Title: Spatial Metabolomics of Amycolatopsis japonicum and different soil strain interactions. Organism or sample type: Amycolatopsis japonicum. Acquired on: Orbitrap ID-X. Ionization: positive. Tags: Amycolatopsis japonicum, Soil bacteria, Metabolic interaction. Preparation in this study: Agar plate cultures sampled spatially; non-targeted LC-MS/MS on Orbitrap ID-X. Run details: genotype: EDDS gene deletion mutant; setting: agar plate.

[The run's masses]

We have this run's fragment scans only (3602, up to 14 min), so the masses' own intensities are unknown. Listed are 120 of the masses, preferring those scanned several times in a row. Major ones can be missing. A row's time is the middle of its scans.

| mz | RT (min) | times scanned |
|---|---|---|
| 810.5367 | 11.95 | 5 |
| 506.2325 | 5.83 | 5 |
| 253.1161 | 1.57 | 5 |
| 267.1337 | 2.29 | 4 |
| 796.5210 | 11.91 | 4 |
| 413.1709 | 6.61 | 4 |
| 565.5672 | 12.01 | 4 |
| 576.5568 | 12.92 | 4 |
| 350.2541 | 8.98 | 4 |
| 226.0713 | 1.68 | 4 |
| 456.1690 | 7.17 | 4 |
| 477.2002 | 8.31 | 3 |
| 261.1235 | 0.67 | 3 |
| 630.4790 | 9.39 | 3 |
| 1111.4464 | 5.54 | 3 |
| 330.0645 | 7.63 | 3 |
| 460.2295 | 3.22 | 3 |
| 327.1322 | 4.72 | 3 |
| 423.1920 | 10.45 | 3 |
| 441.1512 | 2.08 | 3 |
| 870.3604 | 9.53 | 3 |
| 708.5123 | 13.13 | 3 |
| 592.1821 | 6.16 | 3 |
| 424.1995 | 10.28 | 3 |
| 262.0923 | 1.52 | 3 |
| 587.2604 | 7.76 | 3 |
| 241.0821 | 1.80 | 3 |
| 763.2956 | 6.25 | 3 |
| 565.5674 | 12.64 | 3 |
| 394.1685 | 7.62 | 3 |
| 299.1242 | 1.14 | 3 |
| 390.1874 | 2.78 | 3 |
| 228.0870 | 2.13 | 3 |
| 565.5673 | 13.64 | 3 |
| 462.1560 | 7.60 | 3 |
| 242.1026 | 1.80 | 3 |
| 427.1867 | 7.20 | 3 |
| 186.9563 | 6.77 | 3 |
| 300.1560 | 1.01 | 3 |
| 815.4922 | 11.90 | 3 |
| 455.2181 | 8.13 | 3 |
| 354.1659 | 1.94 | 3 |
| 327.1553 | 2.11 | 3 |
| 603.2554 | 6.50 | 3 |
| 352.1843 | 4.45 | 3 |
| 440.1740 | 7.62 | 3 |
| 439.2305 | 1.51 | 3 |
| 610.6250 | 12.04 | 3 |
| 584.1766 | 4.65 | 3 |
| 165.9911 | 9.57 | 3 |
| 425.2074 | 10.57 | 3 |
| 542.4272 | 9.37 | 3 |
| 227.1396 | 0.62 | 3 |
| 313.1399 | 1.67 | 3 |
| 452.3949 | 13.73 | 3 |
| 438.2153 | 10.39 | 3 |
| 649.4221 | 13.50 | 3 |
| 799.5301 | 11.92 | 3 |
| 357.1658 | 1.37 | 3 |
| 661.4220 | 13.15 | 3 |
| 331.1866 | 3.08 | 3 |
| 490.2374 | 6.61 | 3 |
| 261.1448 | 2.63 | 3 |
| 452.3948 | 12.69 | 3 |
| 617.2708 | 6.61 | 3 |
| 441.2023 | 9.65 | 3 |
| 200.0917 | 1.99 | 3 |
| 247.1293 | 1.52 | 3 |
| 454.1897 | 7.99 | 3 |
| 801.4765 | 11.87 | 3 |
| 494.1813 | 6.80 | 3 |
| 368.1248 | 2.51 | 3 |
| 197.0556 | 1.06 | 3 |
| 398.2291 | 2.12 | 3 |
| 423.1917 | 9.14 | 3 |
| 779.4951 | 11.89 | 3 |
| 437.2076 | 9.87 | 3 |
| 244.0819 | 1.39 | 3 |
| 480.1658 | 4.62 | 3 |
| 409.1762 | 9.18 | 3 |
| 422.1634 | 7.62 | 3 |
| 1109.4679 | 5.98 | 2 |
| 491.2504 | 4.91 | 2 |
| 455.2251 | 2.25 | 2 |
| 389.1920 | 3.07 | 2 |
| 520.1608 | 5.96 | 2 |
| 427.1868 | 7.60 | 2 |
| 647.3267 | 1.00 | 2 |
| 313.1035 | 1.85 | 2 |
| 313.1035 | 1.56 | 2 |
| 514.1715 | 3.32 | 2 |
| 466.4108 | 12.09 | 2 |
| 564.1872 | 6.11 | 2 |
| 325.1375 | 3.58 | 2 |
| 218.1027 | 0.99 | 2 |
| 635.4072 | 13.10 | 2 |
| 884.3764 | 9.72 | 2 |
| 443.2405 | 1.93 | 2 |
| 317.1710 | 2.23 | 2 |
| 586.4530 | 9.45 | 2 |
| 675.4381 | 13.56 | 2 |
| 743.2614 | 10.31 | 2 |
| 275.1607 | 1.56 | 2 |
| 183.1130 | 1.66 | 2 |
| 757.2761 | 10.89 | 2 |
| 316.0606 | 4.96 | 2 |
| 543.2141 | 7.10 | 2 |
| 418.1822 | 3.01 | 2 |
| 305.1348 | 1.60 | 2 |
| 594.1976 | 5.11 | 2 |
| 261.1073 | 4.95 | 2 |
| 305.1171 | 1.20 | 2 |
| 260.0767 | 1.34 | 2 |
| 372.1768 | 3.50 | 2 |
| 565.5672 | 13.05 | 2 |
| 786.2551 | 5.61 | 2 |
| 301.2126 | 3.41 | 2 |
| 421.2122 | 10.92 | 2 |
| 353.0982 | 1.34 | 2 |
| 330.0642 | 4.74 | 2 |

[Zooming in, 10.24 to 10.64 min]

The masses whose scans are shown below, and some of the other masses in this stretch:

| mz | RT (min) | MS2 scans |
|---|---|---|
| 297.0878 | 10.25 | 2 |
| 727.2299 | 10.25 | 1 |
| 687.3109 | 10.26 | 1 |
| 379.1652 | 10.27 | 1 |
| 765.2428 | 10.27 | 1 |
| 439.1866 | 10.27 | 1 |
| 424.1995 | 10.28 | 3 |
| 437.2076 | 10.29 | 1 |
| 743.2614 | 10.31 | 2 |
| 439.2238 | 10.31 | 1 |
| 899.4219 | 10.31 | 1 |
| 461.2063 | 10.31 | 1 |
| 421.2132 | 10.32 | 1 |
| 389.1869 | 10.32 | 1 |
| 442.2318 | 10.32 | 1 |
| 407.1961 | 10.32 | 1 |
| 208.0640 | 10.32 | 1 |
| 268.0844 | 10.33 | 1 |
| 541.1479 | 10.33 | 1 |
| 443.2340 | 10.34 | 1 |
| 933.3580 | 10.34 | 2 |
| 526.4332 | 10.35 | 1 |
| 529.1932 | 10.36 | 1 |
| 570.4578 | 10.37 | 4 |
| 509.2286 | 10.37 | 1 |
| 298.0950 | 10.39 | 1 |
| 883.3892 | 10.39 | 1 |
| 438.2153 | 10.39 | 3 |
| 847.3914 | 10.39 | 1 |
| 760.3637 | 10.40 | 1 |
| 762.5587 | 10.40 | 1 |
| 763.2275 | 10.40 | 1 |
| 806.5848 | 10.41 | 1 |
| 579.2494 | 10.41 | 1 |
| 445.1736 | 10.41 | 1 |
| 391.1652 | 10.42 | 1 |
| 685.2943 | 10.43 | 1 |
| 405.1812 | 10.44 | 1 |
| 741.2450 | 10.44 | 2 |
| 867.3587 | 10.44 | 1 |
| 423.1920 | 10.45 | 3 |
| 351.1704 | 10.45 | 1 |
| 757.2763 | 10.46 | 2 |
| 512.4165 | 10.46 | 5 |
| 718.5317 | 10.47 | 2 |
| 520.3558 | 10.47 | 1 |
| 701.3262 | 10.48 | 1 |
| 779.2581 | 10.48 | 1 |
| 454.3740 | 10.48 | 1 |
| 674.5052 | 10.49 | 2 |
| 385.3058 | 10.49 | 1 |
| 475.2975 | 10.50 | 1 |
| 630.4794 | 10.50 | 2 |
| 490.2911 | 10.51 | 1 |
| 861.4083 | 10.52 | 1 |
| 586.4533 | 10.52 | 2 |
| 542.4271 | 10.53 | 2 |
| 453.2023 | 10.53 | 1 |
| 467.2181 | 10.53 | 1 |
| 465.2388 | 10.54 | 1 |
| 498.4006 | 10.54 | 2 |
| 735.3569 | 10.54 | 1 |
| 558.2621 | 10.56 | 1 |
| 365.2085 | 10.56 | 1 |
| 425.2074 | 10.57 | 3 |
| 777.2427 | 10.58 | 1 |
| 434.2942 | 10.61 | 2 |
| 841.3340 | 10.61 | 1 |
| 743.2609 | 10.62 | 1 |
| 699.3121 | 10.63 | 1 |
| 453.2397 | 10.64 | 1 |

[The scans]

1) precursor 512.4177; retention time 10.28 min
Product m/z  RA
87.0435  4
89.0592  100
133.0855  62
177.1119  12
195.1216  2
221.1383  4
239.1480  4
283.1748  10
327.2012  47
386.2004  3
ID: Likely formula C26H54O8 ([M+NH4]+, ion C26H58NO8+).
Annotated peaks:
m/z 89.0592 C4H9O2+
m/z 133.0855 C6H13O3+
m/z 177.1119 C8H17O4+
m/z 239.1480 C10H23O6+
m/z 283.1748 C12H27O7+
m/z 327.2012 C14H31O8+

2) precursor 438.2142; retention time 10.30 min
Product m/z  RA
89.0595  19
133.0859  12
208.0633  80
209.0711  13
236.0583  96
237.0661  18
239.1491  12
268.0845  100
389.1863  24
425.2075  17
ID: Likely formula C23H27N5O4 ([M+H]+, ion C23H28N5O4+).
Annotated peaks:
m/z 208.0633 C13H8N2O+•
m/z 209.0711 C13H9N2O+
m/z 236.0583 C14H8N2O2+•
m/z 237.0661 C14H9N2O2+
m/z 268.0845 C15H12N2O3+•

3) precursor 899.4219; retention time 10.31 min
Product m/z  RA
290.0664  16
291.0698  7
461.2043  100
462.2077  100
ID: Likely formula C25H30N2O5 ([2M+Na]+, ion C50H60N4NaO10+). Likely class: Diazanaphthalenes. This ion alone may not settle the call.
Annotated peaks:
m/z 290.0664 C14H12NO6+

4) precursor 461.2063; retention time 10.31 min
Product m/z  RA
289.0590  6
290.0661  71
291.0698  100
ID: Comes out with scan 3, and together they fit one molecule, C25H30N2O5, as [2M+Na]+ there and [M+Na]+ here. That would make the ion C25H30N2NaO5+.

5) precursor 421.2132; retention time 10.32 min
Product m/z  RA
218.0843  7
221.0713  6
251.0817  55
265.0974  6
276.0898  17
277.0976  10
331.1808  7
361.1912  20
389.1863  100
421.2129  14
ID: Comes out with scan 3, and the two masses fit one molecule, C25H30N2O5, as [2M+Na]+ there and [M+H-H2O]+ here. So this ion is probably C25H29N2O4+.
Annotated peaks:
m/z 221.0713 C14H9N2O+
m/z 251.0817 C15H11N2O2+
m/z 265.0974 C16H13N2O2+
m/z 276.0898 C17H12N2O2+•
m/z 277.0976 C17H13N2O2+
m/z 331.1808 C22H23N2O+
m/z 361.1912 C23H25N2O2+
m/z 389.1863 C24H25N2O3+
m/z 421.2129 precursor

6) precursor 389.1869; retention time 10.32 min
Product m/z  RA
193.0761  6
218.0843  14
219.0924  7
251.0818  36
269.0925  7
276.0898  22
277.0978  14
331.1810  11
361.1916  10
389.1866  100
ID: Losses from the precursor: CO to 361.1916. Formula candidates: C24H25N2O3+ 0.40. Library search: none.

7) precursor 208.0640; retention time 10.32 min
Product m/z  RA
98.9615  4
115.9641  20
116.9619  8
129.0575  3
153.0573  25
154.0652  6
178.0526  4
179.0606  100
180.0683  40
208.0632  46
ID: Losses from the precursor: CO to 180.0683. Formula candidates: C7H14NO4S+ 0.49. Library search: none.

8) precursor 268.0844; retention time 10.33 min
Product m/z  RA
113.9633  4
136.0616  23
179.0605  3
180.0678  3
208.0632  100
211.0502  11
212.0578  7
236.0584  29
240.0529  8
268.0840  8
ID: Losses from the precursor: CH4O to 236.0584, C2H4O2 to 208.0632. Small ions: 136.0616 C5H6N5+. Formula candidates: C12H15ClN3O2+ 0.19. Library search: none.

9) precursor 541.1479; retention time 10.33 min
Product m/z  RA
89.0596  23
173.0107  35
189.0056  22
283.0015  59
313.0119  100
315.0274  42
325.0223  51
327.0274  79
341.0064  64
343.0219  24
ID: Small ions: 89.0596 C4H9O2+. No formula scored well. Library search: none.

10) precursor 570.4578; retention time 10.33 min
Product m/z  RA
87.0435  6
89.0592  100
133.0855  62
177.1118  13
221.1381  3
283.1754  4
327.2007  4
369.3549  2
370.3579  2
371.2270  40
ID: Likely formula C29H60O9 ([M+NH4]+, ion C29H64NO9+).
Annotated peaks:
m/z 87.0435 C4H7O2+
m/z 89.0592 C4H9O2+
m/z 133.0855 C6H13O3+
m/z 177.1118 C8H17O4+
m/z 283.1754 C12H27O7+
m/z 371.2270 C16H35O9+
Ranked candidates for C29H60O9 [M+NH4]+:
CCCCCCCCCCCC(C)OCCOCCOCCOCCOCCOCCOCCOCCO, p=26%
CCCCCCCCCCCCCOCCOCCOCCOCCOCCOCCOCCOCCO, p=14%
CCCCCCCCCCC(CC)OCCOCCOCCOCCOCCOCCOCCOCCO (in silico), p=4%
CCCCCCC(CCCCCC)OCCOCCOCCOCCOCCOCCOCCOCCO (in silico), p=3%
other, p=53%

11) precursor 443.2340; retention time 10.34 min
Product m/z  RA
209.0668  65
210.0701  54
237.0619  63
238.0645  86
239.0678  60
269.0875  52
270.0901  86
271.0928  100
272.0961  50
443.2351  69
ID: No formula scored well. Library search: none.

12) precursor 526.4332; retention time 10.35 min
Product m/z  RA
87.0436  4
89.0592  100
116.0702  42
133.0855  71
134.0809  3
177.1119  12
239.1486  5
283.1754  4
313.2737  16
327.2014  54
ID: Ion formula C27H60NO8+; adduct and structure open.
Annotated peaks:
m/z 239.1486 C10H23O6+
m/z 283.1754 C12H27O7+
m/z 327.2014 C14H31O8+

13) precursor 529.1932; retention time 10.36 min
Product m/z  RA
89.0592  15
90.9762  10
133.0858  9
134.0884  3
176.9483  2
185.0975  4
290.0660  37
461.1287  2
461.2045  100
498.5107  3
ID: Small ions: 133.0858 C6H13O3+, 89.0592 C4H9O2+. Formula candidates: C25H29N4O9+ 0.16. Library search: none.

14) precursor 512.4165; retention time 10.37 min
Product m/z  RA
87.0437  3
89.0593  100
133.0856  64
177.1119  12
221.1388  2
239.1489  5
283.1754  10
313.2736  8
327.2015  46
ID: Likely formula C26H54O8 ([M+NH4]+, ion C26H58NO8+). Likely class: Organooxygen compounds.
Annotated peaks:
m/z 89.0593 C4H9O2+
m/z 133.0856 C6H13O3+
m/z 177.1119 C8H17O4+
m/z 239.1489 C10H23O6+
m/z 283.1754 C12H27O7+
m/z 327.2015 C14H31O8+

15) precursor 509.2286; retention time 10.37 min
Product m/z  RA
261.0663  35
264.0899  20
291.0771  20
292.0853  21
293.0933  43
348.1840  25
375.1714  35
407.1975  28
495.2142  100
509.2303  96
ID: No formula scored well. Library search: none.

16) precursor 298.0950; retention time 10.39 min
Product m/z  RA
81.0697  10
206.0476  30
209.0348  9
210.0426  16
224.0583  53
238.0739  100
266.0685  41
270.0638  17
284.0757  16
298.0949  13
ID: Losses from the precursor: C2H4 to 270.0638, CH4O to 266.0685, C2H4O2 to 238.0739. Small ions: 81.0697 C6H9+. Formula candidates: C10H20NO7S+ 0.31. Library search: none.

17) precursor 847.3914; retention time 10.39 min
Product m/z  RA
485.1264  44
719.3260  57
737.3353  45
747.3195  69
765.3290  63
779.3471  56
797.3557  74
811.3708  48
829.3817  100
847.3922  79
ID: Losses from the precursor: H2O to 829.3817, 2 H2O to 811.3708. No formula scored well. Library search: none.

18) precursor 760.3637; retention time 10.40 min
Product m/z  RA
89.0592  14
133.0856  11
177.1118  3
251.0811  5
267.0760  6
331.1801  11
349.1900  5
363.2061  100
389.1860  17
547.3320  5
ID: Small ions: 133.0856 C6H13O3+, 89.0592 C4H9O2+. No formula scored well. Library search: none.

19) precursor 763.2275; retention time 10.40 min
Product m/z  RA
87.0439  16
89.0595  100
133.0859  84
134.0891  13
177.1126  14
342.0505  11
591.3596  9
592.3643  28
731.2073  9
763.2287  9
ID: Small ions: 133.0859 C6H13O3+, 89.0595 C4H9O2+, 87.0439 C4H7O2+. No formula scored well. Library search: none.

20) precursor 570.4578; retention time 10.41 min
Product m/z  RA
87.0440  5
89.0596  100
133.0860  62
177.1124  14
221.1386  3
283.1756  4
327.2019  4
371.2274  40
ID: Likely formula C29H60O9 ([M+NH4]+, ion C29H64NO9+).
Annotated peaks:
m/z 87.0440 C4H7O2+
m/z 89.0596 C4H9O2+
m/z 133.0860 C6H13O3+
m/z 177.1124 C8H17O4+
m/z 283.1756 C12H27O7+
m/z 371.2274 C16H35O9+
Ranked candidates for C29H60O9 [M+NH4]+:
CCCCCCCCCCCC(C)OCCOCCOCCOCCOCCOCCOCCOCCO, p=26%
CCCCCCCCCCCCCOCCOCCOCCOCCOCCOCCOCCOCCO, p=14%
CCCCCCCCCCC(CC)OCCOCCOCCOCCOCCOCCOCCOCCO (in silico), p=4%
CCCCCCC(CCCCCC)OCCOCCOCCOCCOCCOCCOCCOCCO (in silico), p=3%
other, p=53%

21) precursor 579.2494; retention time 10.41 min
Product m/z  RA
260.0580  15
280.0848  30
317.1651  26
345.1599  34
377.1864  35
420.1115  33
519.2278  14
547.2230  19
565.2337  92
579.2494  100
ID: Losses from the precursor: CH4O to 547.2230, C2H4O2 to 519.2278. Formula candidates: C35H35N2O6+ 0.36. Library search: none.

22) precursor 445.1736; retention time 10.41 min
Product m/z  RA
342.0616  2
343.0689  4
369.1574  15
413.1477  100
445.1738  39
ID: Best ion formula, uncertain: C24H26N2NaO5+.
Annotated peaks:
m/z 343.0689 C18H12N2NaO4+
m/z 369.1574 C22H22N2NaO2+
m/z 413.1477 C23H22N2NaO4+
m/z 445.1738 precursor

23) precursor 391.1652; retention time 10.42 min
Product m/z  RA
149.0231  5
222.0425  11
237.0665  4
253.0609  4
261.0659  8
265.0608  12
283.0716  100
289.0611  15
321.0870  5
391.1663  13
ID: Best ion formula, uncertain: C23H23N2O4+.
Annotated peaks:
m/z 149.0231 C8H5O3+
m/z 253.0609 C14H9N2O3+
m/z 261.0659 C16H9N2O2+
m/z 265.0608 C15H9N2O3+
m/z 283.0716 C15H11N2O4+
m/z 289.0611 C17H9N2O3+
m/z 321.0870 C18H13N2O4+
m/z 391.1663 precursor

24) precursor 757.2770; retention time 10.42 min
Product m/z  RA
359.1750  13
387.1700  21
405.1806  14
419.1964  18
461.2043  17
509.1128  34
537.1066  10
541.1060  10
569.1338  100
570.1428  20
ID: No formula scored well. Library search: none.

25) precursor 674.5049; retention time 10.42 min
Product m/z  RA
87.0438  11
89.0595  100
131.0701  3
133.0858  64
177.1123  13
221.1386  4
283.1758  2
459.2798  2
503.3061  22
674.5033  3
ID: Likely formula C33H68O12 ([M+NH4]+, ion C33H72NO12+).
Annotated peaks:
m/z 87.0438 C4H7O2+
m/z 89.0595 C4H9O2+
m/z 133.0858 C6H13O3+
m/z 177.1123 C8H17O4+
m/z 221.1386 C10H21O5+
m/z 503.3061 C22H47O12+
m/z 674.5033 precursor
Ranked candidates for C33H68O12 [M+NH4]+:
CCCCCCCCCCCOCCOCCOCCOCCOCCOCCOCCOCCOCCOCCOCCO, p=26%
CCCCCCCCCC(C)OCCOCCOCCOCCOCCOCCOCCOCCOCCOCCOCCO (in silico), p=4%
other, p=70%

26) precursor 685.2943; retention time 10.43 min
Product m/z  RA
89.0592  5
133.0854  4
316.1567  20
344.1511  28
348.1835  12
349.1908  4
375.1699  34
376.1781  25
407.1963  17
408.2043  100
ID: Small ions: 89.0592 C4H9O2+. No formula scored well. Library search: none.

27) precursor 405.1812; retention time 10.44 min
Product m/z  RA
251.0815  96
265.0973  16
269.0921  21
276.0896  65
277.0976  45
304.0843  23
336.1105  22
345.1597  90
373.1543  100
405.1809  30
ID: Likely formula C24H24N2O4 ([M+H]+, ion C24H25N2O4+). Likely class: Diazanaphthalenes.
Annotated peaks:
m/z 251.0815 C15H11N2O2+
m/z 265.0973 C16H13N2O2+
m/z 269.0921 C15H13N2O3+
m/z 276.0896 C17H12N2O2+•
m/z 277.0976 C17H13N2O2+
m/z 304.0843 C18H12N2O3+•
m/z 336.1105 C19H16N2O4+•
m/z 345.1597 C22H21N2O2+
m/z 373.1543 C23H21N2O3+
m/z 405.1809 precursor

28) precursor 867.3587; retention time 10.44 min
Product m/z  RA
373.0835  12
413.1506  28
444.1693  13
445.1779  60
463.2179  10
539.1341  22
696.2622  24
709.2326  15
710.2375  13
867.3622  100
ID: Likely formula C24H26N2O5 ([2M+Na]+, ion C48H52N4NaO10+). This ion alone may not settle the call.
Annotated peaks:
m/z 373.0835 C24H14NaO3+
m/z 696.2622 C46H36N2O5+•
m/z 867.3622 precursor

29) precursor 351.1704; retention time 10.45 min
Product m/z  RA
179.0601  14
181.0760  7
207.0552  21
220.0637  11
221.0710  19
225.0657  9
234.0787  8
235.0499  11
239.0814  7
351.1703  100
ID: Likely formula C21H22N2O3 ([M+H]+, ion C21H23N2O3+).
Annotated peaks:
m/z 179.0601 C12H7N2+
m/z 181.0760 C12H9N2+
m/z 207.0552 C13H7N2O+
m/z 220.0637 C14H8N2O+•
m/z 221.0710 C14H9N2O+
m/z 225.0657 C13H9N2O2+
m/z 234.0787 C15H10N2O+•
m/z 239.0814 C14H11N2O2+
m/z 351.1703 precursor

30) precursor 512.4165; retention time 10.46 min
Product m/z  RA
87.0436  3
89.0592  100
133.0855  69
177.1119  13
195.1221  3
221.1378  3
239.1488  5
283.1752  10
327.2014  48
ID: Likely formula C26H54O8 ([M+NH4]+, ion C26H58NO8+).
Annotated peaks:
m/z 89.0592 C4H9O2+
m/z 133.0855 C6H13O3+
m/z 177.1119 C8H17O4+
m/z 239.1488 C10H23O6+
m/z 283.1752 C12H27O7+
m/z 327.2014 C14H31O8+

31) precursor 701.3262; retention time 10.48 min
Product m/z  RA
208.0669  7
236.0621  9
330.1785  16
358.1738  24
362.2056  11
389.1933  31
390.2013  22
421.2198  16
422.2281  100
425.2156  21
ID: No formula scored well. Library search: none.

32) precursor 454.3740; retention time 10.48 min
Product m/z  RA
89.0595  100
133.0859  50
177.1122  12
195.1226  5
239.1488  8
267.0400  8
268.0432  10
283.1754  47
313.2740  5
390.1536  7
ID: Likely formula C23H48O7 ([M+NH4]+, ion C23H52NO7+).
Annotated peaks:
m/z 89.0595 C4H9O2+
m/z 133.0859 C6H13O3+
m/z 177.1122 C8H17O4+
m/z 195.1226 C8H19O5+
m/z 239.1488 C10H23O6+
m/z 283.1754 C12H27O7+
Ranked candidates for C23H48O7 [M+NH4]+:
CCCCCCCCCCCOCCOCCOCCOCCOCCOCCO, p=13%
CCCCCCCCCC(C)OCCOCCOCCOCCOCCOCCO (in silico), p=11%
CCCCCCC(CCCC)OCCOCCOCCOCCOCCOCCO, p=3%
CCCCCCCCC(CC)OCCOCCOCCOCCOCCOCCO (in silico), p=3%
other, p=70%

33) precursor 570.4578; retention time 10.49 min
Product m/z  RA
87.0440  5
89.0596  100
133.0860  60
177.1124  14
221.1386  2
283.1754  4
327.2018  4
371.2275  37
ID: Likely formula C29H60O9 ([M+NH4]+, ion C29H64NO9+). Likely class: Organooxygen compounds.
Annotated peaks:
m/z 87.0440 C4H7O2+
m/z 89.0596 C4H9O2+
m/z 133.0860 C6H13O3+
m/z 177.1124 C8H17O4+
m/z 371.2275 C16H35O9+
Ranked candidates for C29H60O9 [M+NH4]+:
CCCCCCCCCCCC(C)OCCOCCOCCOCCOCCOCCOCCOCCO, p=26%
CCCCCCCCCCCCCOCCOCCOCCOCCOCCOCCOCCOCCO, p=14%
CCCCCCCCCCC(CC)OCCOCCOCCOCCOCCOCCOCCOCCO (in silico), p=4%
CCCCCCC(CCCCCC)OCCOCCOCCOCCOCCOCCOCCOCCO (in silico), p=3%
other, p=53%

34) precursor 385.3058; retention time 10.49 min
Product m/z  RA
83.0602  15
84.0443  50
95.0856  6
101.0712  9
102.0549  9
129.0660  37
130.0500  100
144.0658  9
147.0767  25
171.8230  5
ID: Putatively Gln-C16:0 (C21H40N2O4, [M+H]+): CCCCCCCCCCCCCCCC(=O)NC(CCC(N)=O)C(=O)O The spectrum does not place double bonds or branches.
Annotated peaks:
m/z 83.0602 C4H7N2+
m/z 84.0443 C4H6NO+
m/z 95.0856 C7H11+
m/z 101.0712 C4H9N2O+
m/z 102.0549 C4H8NO2+
m/z 129.0660 C5H9N2O2+
m/z 130.0500 C5H8NO3+
m/z 147.0767 C5H11N2O3+

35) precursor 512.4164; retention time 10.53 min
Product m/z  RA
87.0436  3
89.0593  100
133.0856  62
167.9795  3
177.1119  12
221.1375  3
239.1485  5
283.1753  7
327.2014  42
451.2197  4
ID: Likely formula C26H54O8 ([M+NH4]+, ion C26H58NO8+).
Annotated peaks:
m/z 89.0593 C4H9O2+
m/z 133.0856 C6H13O3+
m/z 177.1119 C8H17O4+
m/z 239.1485 C10H23O6+
m/z 283.1753 C12H27O7+
m/z 327.2014 C14H31O8+

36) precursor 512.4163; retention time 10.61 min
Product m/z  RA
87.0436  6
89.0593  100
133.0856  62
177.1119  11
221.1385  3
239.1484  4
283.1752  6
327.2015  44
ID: Likely formula C26H54O8 ([M+NH4]+, ion C26H58NO8+).
Annotated peaks:
m/z 87.0436 C4H7O2+
m/z 89.0593 C4H9O2+
m/z 133.0856 C6H13O3+
m/z 177.1119 C8H17O4+
m/z 239.1484 C10H23O6+
m/z 283.1752 C12H27O7+
m/z 327.2015 C14H31O8+

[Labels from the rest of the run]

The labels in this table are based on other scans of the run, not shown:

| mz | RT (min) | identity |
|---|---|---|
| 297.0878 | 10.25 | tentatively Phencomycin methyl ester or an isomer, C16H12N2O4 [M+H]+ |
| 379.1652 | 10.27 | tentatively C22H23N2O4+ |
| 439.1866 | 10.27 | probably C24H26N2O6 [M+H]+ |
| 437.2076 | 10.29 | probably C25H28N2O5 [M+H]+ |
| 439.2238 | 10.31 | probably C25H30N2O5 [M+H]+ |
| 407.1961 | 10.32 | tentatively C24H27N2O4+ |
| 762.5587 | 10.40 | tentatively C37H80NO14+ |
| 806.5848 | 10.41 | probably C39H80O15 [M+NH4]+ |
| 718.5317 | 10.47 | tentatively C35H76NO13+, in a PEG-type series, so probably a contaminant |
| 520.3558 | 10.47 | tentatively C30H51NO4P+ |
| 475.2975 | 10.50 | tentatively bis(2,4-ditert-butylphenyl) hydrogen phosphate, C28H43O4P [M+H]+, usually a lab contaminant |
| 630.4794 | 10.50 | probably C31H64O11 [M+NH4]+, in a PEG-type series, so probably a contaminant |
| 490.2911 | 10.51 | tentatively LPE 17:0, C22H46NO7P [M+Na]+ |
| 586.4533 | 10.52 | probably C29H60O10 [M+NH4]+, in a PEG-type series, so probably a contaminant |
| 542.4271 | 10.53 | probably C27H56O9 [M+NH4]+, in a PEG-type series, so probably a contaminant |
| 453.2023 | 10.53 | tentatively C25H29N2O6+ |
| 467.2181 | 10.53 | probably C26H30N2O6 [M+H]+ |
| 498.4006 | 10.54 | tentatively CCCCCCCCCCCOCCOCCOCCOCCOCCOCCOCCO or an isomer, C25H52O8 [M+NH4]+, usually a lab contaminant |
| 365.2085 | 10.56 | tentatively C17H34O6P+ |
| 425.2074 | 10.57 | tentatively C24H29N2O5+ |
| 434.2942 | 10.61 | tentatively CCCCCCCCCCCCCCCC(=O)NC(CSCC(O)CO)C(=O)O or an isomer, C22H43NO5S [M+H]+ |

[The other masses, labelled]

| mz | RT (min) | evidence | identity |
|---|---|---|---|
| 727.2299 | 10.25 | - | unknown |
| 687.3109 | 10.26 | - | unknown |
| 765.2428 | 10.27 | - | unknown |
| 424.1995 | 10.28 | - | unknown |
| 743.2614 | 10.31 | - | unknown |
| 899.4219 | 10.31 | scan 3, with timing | probably [2M+Na]+ of the molecule that gives 439.2238 (C25H30N2O5) |
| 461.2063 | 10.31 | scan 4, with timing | probably [M+Na]+ of the molecule that gives 439.2238 (C25H30N2O5) |
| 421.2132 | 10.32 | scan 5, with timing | probably [M+H-H2O]+ of the molecule that gives 439.2238 (C25H30N2O5) |
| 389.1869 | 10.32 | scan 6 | unknown |
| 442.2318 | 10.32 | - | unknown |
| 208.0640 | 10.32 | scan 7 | unknown |
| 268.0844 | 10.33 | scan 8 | unknown |
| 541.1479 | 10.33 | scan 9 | unknown |
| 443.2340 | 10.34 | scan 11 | unknown |
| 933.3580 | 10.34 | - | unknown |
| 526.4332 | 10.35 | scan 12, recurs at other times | C27H60NO8+ (perhaps background, or a peak's tail) |
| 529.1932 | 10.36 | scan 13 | unknown |
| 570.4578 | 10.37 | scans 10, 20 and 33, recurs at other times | probably C29H60O9 [M+NH4]+ (perhaps background, or a peak's tail) |
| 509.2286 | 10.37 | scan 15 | unknown |
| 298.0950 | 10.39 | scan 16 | unknown |
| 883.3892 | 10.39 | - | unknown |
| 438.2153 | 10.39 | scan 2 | probably C23H27N5O4 [M+H]+ |
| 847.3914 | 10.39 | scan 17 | unknown |
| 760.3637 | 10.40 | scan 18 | unknown |
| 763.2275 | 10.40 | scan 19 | unknown |
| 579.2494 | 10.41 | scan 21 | unknown |
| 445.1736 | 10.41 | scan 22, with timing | probably [M+Na]+ of the molecule that gives 867.3587 (C24H26N2O5) |
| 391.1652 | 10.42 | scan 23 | tentatively C23H23N2O4+ |
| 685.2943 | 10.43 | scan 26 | unknown |
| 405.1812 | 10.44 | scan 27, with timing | probably [M+H-H2O]+ of the molecule that gives 867.3587 (C24H26N2O5) |
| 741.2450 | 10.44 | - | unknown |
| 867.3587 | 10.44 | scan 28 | probably C24H26N2O5 [2M+Na]+ |
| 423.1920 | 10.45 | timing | probably [M+H]+ of the molecule that gives 867.3587 (C24H26N2O5) |
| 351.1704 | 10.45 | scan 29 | probably C21H22N2O3 [M+H]+ |
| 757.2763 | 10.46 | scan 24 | unknown |
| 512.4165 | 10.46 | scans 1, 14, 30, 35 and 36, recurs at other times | probably C26H54O8 [M+NH4]+ (perhaps background, or a peak's tail) |
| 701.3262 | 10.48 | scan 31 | unknown |
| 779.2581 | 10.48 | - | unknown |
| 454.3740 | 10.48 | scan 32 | probably C23H48O7 [M+NH4]+, in a PEG-type series, so probably a contaminant |
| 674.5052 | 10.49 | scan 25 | probably C33H68O12 [M+NH4]+, in a PEG-type series, so probably a contaminant |
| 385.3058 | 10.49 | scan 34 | putatively Gln-C16:0 or an isomer, C21H40N2O4 [M+H]+ |
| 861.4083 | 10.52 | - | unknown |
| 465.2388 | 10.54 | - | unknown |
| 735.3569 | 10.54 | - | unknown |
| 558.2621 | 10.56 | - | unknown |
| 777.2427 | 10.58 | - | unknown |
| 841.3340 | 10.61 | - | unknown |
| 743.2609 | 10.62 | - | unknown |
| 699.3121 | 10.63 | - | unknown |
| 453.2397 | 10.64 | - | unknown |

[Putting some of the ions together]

- At 10.31 min, 4 masses probably come from one molecule, C25H30N2O5: 439.2238 [M+H]+, 461.2063 [M+Na]+, 421.2132 [M+H-H2O]+ and 899.4219 [2M+Na]+.
- At 10.44 min, 4 masses probably come from one molecule, C24H26N2O5: 867.3587 [2M+Na]+, 423.1920 [M+H]+, 445.1736 [M+Na]+ and 405.1812 [M+H-H2O]+.